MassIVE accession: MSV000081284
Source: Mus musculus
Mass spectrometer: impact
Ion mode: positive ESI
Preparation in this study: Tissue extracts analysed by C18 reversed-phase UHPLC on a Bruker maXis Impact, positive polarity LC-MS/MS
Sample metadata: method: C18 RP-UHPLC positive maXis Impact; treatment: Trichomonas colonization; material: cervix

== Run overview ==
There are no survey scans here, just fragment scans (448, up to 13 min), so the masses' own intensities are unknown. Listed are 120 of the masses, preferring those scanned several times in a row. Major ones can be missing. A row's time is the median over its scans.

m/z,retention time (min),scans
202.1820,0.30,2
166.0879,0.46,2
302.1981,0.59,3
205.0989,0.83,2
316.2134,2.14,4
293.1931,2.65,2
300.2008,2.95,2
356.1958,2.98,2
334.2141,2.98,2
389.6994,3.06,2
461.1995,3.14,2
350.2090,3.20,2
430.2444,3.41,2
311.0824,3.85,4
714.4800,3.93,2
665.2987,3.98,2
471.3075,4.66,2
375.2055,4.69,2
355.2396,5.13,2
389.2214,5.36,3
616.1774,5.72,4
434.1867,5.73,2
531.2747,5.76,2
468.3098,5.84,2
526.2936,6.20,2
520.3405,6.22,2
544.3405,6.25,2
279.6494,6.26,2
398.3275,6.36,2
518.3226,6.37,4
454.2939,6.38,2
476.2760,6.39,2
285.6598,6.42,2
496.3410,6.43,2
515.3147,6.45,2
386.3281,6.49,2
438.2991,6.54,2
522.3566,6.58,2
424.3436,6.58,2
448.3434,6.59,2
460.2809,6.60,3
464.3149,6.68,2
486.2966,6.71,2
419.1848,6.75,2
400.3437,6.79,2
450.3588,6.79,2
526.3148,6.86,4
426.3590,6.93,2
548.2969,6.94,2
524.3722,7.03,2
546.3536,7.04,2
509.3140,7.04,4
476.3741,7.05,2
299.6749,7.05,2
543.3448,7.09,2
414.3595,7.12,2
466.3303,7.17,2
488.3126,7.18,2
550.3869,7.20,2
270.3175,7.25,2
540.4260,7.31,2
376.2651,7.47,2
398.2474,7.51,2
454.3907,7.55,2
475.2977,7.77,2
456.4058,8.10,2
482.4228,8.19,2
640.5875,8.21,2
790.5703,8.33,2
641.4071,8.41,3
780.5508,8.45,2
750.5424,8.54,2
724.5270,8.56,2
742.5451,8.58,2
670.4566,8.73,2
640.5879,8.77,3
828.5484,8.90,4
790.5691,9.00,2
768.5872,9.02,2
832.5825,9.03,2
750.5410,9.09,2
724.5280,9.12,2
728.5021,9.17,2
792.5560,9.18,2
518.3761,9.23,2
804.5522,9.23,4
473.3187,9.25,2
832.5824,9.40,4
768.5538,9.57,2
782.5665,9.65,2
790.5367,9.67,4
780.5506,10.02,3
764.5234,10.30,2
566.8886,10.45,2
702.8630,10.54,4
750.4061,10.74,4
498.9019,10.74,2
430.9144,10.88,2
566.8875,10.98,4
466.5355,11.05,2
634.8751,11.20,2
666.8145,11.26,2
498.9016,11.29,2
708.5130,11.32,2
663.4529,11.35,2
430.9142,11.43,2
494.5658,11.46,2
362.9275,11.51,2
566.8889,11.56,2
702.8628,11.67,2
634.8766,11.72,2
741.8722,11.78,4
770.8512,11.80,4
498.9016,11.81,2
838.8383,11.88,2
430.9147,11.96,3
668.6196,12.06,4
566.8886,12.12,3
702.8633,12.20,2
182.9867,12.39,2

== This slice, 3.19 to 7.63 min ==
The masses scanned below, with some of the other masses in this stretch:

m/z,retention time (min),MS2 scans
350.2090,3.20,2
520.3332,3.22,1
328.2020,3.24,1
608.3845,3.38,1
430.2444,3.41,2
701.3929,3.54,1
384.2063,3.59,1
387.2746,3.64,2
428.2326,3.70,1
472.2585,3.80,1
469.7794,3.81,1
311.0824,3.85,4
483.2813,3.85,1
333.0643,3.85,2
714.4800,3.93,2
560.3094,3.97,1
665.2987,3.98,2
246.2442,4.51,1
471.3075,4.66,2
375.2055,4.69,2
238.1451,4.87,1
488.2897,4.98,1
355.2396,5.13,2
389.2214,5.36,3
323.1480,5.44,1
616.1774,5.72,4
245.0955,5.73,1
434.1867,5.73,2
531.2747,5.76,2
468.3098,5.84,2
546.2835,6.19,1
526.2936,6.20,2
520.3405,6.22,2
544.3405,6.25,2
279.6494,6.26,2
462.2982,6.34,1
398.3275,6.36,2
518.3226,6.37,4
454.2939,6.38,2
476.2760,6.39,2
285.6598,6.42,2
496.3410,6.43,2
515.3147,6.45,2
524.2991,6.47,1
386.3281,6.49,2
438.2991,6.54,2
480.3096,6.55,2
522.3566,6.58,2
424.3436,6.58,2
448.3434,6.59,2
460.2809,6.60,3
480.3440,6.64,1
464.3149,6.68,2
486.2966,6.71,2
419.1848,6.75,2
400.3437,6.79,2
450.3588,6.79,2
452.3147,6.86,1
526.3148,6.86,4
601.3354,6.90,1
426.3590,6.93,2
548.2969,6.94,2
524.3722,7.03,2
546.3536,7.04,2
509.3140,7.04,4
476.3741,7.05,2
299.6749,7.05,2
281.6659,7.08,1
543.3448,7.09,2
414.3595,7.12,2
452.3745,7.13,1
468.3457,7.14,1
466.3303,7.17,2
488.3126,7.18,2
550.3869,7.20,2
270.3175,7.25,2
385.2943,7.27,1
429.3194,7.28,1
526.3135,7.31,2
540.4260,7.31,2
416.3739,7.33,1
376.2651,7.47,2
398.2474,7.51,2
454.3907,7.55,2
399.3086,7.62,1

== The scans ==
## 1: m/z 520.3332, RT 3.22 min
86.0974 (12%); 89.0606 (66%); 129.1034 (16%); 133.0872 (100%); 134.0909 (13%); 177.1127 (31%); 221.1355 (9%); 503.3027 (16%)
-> Composition C22H50NO12+; not identified further. Estimated probability 0.98. Likely class: Organooxygen compounds.

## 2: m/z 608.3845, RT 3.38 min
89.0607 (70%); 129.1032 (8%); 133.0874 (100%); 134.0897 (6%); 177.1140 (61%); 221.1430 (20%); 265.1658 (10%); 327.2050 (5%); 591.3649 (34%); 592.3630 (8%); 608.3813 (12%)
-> Composition C26H58NO14+; not identified further. Estimated probability 1.00. Likely class: Organooxygen compounds.

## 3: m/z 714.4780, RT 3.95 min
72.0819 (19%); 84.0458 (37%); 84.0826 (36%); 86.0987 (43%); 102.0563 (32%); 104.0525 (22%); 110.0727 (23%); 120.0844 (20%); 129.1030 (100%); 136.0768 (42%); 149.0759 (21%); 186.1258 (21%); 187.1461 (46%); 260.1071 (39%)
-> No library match. No formula scored well. By mass alone: 102.0563 C4H8NO2+, 84.0826 C5H10N+, 84.0458 C4H6NO+, 72.0819 C4H10N+. Often a marker: 84.0826 (lysine or pipecolate immonium), 84.0458 (glutamate or glutamine fragment); isomers are possible.

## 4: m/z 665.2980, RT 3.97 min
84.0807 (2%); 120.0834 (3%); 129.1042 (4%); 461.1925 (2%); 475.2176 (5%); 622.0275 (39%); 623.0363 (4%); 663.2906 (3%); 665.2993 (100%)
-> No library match. No formula scored well. By mass alone: 129.1042 C6H13N2O+, 84.0807 C5H10N+.

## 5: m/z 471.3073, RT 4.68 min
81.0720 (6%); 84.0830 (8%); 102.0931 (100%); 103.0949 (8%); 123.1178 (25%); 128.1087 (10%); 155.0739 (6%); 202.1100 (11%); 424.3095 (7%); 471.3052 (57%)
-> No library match. Formula candidates: C24H43N2O7+ 0.14. By mass alone: 123.1178 C9H15+, 102.0931 C5H12NO+.

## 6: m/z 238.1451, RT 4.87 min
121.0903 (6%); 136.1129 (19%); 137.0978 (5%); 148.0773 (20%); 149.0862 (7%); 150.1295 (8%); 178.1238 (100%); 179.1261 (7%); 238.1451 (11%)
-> C13H20NO3+; most likely C13H19NO3 as [M+H]+. No structure assigned. Estimated probability 0.84.

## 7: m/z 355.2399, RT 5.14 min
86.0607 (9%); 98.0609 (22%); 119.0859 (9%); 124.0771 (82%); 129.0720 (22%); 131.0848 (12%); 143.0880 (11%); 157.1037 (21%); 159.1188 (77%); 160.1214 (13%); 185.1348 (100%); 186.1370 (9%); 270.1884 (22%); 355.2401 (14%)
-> Best ion formula, uncertain: C22H31N2O2+. Estimated probability 0.77.

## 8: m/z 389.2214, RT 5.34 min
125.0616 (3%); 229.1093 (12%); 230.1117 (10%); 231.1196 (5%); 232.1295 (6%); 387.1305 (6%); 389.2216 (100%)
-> Best ion formula, uncertain: C23H30N2NaO2+. This scan alone may not settle the call.

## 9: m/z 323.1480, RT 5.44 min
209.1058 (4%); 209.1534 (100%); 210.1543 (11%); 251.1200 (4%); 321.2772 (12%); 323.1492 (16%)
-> Best ion formula, uncertain: C15H24NaO6+. This scan alone may not settle the call. Estimated probability 0.89.

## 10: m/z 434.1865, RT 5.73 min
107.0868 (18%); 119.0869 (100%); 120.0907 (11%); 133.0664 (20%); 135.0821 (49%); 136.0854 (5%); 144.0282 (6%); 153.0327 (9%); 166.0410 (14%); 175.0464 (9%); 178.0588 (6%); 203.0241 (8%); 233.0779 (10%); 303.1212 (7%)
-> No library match. No formula scored well. By mass alone: 119.0869 C9H11+, 107.0868 C8H11+.

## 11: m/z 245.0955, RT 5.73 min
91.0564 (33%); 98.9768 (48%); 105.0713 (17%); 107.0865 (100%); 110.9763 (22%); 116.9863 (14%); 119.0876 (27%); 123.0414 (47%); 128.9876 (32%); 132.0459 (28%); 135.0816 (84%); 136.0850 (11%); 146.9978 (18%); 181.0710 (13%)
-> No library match. No formula scored well. By mass alone: 119.0876 C9H11+, 107.0865 C8H11+, 105.0713 C8H9+.

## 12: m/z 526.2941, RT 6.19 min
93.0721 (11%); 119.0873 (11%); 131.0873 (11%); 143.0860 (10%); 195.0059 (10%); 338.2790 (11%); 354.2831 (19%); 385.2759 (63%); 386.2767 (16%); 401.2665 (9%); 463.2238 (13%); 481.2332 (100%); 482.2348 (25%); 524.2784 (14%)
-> Best ion formula, uncertain: C27H45NO7P+.

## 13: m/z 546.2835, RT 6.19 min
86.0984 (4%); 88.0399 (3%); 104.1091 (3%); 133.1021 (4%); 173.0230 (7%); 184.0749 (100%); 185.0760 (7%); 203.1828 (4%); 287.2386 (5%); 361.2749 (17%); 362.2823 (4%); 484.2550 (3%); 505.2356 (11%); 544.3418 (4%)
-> C26H45NO9P+; most likely C26H44NO9P as [M+H]+. No structure assigned. Estimated probability 0.89. Likely class: Glycerophospholipids.

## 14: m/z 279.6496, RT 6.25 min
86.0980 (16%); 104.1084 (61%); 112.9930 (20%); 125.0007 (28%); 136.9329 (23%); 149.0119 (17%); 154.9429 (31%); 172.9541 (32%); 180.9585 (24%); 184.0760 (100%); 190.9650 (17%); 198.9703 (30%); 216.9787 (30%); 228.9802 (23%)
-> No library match. No formula scored well.

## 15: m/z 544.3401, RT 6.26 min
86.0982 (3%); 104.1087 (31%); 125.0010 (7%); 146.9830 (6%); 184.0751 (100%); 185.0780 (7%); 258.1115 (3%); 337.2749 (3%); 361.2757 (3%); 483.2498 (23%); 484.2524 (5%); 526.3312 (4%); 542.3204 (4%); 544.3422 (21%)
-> Probably LPC 20:4, C28H50NO7P, as [M+H]+. Estimated probability 0.73.

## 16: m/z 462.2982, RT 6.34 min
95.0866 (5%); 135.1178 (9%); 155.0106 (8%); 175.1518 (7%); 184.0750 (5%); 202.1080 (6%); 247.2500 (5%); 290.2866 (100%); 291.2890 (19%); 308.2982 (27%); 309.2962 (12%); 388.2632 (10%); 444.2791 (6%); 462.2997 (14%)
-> Probably LPE O-18:3, C23H44NO6P, as [M+H]+. Estimated probability 0.87.

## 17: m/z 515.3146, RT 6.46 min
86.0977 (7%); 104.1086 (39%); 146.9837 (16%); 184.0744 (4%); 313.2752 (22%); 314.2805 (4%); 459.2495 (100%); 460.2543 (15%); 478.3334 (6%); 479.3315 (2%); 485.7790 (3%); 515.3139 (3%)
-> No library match. No formula scored well. By mass alone: 104.1086 C5H14NO+, 86.0977 C5H12N+. Often a marker: 104.1086 (choline); isomers are possible.

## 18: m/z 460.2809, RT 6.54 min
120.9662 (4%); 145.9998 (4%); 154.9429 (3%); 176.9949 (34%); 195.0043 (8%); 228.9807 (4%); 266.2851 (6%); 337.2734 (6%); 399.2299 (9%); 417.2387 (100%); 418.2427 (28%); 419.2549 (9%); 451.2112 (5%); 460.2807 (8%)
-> Tentatively the lipid LPE O-16:1 (C21H44NO6P, [M+Na]+). Estimated probability 0.52.

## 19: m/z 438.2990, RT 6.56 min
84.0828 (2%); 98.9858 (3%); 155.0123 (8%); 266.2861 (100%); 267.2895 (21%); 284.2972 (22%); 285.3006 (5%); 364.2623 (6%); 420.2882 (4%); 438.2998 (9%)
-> Comes out with scan 18, and together they fit one molecule, C21H44NO6P, as [M+Na]+ there and [M+H]+ here. [M+H]+ of LPE O-16:1, C21H44NO6P; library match, given at the level the spectrum supports. Compound class: ether lysophosphatidylethanolamine.

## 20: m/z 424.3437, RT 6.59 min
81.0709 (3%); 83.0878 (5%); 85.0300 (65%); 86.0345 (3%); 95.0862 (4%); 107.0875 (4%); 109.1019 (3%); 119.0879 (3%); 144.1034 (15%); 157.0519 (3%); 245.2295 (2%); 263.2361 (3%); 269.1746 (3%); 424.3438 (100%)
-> Composition C25H46NO4+; not identified further. Estimated probability 1.00. Likely class: Fatty Acyls.

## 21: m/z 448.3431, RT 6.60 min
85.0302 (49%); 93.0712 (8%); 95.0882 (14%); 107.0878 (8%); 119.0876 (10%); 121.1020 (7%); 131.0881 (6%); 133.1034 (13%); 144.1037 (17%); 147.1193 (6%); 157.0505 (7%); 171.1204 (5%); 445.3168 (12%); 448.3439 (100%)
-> Tentative: CAR 20:4 (C27H45NO4, [M+H]+). Compound class: acylcarnitine.

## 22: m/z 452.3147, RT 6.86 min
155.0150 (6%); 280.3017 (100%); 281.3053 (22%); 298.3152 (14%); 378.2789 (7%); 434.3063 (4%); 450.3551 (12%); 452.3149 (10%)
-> [M+H]+ of LPE O-17:1, C22H46NO6P. Estimated probability 0.91.

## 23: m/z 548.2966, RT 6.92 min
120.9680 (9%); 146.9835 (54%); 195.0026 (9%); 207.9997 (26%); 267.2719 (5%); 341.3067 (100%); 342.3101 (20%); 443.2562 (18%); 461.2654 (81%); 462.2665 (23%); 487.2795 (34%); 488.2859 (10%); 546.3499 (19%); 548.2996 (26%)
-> Tentatively the lipid LPS 18:0 (C24H48NO9P, [M+Na]+). Estimated probability 0.65.

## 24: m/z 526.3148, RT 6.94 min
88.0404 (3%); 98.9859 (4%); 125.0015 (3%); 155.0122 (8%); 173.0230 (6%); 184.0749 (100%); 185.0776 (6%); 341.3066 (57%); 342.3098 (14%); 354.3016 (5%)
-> Comes out with scan 23, and together they fit one molecule, C24H48NO9P, as [M+Na]+ there and [M+H]+ here. Tentatively the lipid LPS 18:0 (C24H48NO9P, [M+H]+). Estimated probability 0.58.

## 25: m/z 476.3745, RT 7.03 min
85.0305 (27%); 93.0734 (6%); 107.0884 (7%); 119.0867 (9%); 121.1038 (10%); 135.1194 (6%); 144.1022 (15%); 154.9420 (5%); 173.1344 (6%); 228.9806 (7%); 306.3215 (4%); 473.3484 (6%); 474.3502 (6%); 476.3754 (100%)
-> Composition C29H50NO4+; not identified further. This scan alone may not settle the call.

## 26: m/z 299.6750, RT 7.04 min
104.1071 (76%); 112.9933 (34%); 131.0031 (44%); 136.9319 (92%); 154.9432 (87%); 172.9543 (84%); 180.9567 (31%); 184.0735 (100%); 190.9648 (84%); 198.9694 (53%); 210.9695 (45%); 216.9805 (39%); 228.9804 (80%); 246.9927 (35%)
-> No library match. No formula scored well.

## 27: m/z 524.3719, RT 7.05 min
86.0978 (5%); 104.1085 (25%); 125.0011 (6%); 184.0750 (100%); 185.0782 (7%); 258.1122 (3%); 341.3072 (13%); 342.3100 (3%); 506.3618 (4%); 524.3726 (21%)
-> [M+H]+ of LPC 18:0, C26H54NO7P (rule-based lipid annotation).

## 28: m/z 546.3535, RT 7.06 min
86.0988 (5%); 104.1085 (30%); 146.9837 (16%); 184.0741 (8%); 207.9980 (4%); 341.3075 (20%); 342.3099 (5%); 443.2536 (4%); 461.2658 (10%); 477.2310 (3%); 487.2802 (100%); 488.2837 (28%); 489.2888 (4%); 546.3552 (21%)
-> Appears at about the same time as scan 27, and the two masses fit one molecule, C26H54NO7P, as [M+H]+ there and [M+Na]+ here. Tentatively the lipid LPC 18:0 (C26H54NO7P, [M+Na]+).

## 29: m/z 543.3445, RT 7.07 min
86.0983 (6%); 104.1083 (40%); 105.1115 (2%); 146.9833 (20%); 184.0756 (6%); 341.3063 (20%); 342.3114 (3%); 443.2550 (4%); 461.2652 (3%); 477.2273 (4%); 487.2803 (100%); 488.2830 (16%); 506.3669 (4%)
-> Tentatively the lipid LPS 18:0 (C24H48NO9P, [M+NH4]+). Another ion of the same compound would help confirm this. Estimated probability 0.50.

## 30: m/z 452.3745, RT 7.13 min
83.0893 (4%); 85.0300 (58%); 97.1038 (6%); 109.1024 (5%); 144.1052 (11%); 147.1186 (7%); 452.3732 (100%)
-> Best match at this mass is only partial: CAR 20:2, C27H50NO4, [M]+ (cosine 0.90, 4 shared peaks). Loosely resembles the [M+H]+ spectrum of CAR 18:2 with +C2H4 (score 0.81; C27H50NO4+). Formula candidates: C27H50NO4+ 0.41. By mass alone: 147.1186 C11H15+, 109.1024 C8H13+, 85.0300 C4H5O2+.

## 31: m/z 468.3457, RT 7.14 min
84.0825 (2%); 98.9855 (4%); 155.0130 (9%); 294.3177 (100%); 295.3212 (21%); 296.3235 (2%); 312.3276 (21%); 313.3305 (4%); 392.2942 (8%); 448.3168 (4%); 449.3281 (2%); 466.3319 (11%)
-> Probably LPE O-18:0, C23H50NO6P, as [M+H]+. Estimated probability 0.89.

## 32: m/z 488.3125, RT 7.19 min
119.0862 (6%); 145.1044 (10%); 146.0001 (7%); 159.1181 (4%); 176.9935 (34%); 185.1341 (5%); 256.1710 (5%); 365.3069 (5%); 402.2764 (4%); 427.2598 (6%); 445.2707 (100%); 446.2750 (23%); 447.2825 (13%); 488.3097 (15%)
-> Tentatively the lipid LPE O-18:1 (C23H48NO6P, [M+Na]+). Estimated probability 0.69.

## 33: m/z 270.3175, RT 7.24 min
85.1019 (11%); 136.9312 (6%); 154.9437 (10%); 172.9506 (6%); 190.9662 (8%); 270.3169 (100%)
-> Best ion formula, uncertain: C18H40N+.

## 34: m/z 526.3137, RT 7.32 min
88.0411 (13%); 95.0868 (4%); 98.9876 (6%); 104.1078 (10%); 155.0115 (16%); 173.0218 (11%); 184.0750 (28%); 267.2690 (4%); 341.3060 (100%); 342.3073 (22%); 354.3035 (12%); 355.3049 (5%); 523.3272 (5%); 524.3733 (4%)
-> Tentatively the lipid LPS 18:0 (C24H48NO9P, [M+H]+). Estimated probability 0.57.

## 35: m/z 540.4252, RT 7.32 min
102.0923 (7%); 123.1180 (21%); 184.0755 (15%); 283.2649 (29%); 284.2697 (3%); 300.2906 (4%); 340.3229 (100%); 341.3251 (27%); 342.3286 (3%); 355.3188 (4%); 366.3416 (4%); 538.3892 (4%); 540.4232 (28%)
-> C31H58NO6+; most likely C31H57NO6 as [M+H]+. No structure assigned. Estimated probability 0.81. Likely class: Fatty Acyls.
Chance of each structure for C31H57NO6 [M+H]+: 23% CCCCCCCCCCCCCCCC(=O)OCCN1C(C)(C)CC(OC(=O)CCC(=O)O)CC1(C)C (in silico); 77% something else

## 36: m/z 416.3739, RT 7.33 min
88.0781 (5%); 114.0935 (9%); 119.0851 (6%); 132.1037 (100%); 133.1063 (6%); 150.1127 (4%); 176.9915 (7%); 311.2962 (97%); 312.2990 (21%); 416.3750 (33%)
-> Tentatively CCCCCCCCCCCCCCCCCC(=O)OCCN(CCO)CCO or a related isomer (C24H49NO4, [M+H]+). Estimated probability 0.63. Likely class: Fatty Acyls.

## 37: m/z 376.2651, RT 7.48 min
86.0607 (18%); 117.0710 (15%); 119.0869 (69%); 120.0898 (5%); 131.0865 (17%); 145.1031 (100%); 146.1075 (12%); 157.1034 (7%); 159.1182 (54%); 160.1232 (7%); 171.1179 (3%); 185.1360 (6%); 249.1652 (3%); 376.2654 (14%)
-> Best ion formula, uncertain: C26H34NO+. Estimated probability 0.58.

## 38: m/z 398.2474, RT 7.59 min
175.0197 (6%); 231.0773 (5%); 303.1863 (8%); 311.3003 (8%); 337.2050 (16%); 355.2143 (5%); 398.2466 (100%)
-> Composition C26H33NNaO+; not identified further. Another ion of the same compound would help confirm this.

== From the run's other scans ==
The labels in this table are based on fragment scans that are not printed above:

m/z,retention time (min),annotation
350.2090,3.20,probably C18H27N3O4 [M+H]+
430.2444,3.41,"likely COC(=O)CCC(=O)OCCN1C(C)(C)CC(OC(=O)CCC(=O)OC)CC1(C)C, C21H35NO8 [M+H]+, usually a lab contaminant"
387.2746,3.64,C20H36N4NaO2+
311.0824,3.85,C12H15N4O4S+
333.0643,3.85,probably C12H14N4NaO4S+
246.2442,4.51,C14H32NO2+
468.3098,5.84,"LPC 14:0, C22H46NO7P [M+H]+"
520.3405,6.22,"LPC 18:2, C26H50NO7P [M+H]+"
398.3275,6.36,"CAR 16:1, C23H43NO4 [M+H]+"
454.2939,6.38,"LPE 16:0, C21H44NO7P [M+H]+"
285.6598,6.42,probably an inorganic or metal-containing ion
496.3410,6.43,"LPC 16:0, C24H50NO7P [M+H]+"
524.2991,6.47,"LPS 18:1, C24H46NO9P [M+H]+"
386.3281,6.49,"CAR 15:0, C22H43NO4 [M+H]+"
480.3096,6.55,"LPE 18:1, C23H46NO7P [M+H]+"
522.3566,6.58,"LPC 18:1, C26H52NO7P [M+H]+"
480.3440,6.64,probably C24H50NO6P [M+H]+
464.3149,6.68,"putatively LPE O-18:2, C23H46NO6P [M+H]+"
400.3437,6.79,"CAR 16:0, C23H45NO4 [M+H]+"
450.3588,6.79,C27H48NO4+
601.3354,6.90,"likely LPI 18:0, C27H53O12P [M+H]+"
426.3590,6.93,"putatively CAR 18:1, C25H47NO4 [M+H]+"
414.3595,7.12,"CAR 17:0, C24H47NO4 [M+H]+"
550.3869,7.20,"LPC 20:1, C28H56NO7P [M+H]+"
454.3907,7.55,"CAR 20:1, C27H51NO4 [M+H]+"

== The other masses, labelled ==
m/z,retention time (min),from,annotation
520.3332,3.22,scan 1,"C22H50NO12+, in a PEG-type series, so probably a contaminant"
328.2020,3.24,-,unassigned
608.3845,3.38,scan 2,"C26H58NO14+, in a PEG-type series, so probably a contaminant"
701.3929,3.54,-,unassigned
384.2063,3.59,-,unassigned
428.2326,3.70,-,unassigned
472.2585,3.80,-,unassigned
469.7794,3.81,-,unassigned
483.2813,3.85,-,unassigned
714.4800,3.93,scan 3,unassigned
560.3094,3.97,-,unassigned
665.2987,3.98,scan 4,unassigned
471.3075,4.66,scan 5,unassigned
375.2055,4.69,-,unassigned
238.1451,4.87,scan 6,probably C13H19NO3 [M+H]+
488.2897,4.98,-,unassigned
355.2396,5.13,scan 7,tentatively C22H31N2O2+
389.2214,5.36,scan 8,tentatively C23H30N2NaO2+
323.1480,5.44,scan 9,tentatively C15H24NaO6+
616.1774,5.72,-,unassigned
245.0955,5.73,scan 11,unassigned
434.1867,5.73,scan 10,unassigned
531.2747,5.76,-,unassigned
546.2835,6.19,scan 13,probably C26H44NO9P [M+H]+
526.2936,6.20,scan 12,tentatively C27H45NO7P+
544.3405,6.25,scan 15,"likely LPC 20:4, C28H50NO7P [M+H]+"
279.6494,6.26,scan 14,unassigned
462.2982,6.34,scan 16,"likely LPE O-18:3, C23H44NO6P [M+H]+"
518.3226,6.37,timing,probably [M+Na]+ of the molecule that gives 496.3410 (LPC 16:0)
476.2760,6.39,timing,probably [M+Na]+ of the molecule that gives 454.2939 (LPE 16:0)
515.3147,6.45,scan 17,unassigned
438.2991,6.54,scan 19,"putatively LPE O-16:1, C21H44NO6P [M+H]+"
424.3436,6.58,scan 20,C25H46NO4+
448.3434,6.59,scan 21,"tentatively CAR 20:4 or an isomer, C27H45NO4 [M+H]+"
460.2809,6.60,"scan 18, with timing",probably [M+Na]+ of the molecule that gives 438.2991 (putatively LPE O-16:1)
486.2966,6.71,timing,probably [M+Na]+ of the molecule that gives 464.3149 (putatively LPE O-18:2)
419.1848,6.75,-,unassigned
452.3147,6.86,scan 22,"LPE O-17:1, C22H46NO6P [M+H]+"
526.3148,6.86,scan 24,"tentatively LPS 18:0, C24H48NO9P [M+H]+"
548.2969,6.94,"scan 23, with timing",probably [M+Na]+ of the molecule that gives 526.3148 (tentatively LPS 18:0)
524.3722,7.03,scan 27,"LPC 18:0, C26H54NO7P [M+H]+"
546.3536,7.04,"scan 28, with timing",probably [M+Na]+ of the molecule that gives 524.3722 (LPC 18:0)
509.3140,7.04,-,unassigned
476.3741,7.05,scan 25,probably C29H50NO4+
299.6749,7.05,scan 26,unassigned
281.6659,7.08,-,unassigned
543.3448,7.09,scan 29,"tentatively LPS 18:0, C24H48NO9P [M+NH4]+"
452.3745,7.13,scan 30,unassigned
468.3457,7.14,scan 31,"likely LPE O-18:0, C23H50NO6P [M+H]+"
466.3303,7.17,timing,probably [M+H]+ of the molecule that gives 488.3126 (tentatively LPE O-18:1)
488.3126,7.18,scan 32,"tentatively LPE O-18:1, C23H48NO6P [M+Na]+"
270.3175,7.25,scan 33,tentatively C18H40N+
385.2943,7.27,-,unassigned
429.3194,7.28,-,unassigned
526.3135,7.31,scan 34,"tentatively LPS 18:0, C24H48NO9P [M+H]+"
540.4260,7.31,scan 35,probably C31H57NO6 [M+H]+
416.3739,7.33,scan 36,"tentatively CCCCCCCCCCCCCCCCCC(=O)OCCN(CCO)CCO or an isomer, C24H49NO4 [M+H]+, usually a lab contaminant"
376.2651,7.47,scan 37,tentatively C26H34NO+
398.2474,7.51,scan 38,probably C26H33NNaO+
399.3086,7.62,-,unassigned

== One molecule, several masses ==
- At 6.38 min, 2 masses probably come from one molecule, LPE 16:0 (C21H44NO7P): 454.2939 [M+H]+ and 476.2760 [M+Na]+.
- At 6.43 min, 2 masses probably come from one molecule, LPC 16:0 (C24H50NO7P): 496.3410 [M+H]+ and 518.3226 [M+Na]+.
- At 6.54 min, 2 masses probably come from one molecule, putatively LPE O-16:1 (C21H44NO6P): 438.2991 [M+H]+ and 460.2809 [M+Na]+.
- At 6.68 min, 2 masses probably come from one molecule, putatively LPE O-18:2 (C23H46NO6P): 464.3149 [M+H]+ and 486.2966 [M+Na]+.
- At 6.86 min, 2 masses probably come from one molecule, tentatively LPS 18:0 (C24H48NO9P): 526.3148 [M+H]+ and 548.2969 [M+Na]+.
- At 7.03 min, 2 masses probably come from one molecule, LPC 18:0 (C26H54NO7P): 524.3722 [M+H]+ and 546.3536 [M+Na]+.
- At 7.18 min, 2 masses probably come from one molecule, tentatively LPE O-18:1 (C23H48NO6P): 488.3126 [M+Na]+ and 466.3303 [M+H]+.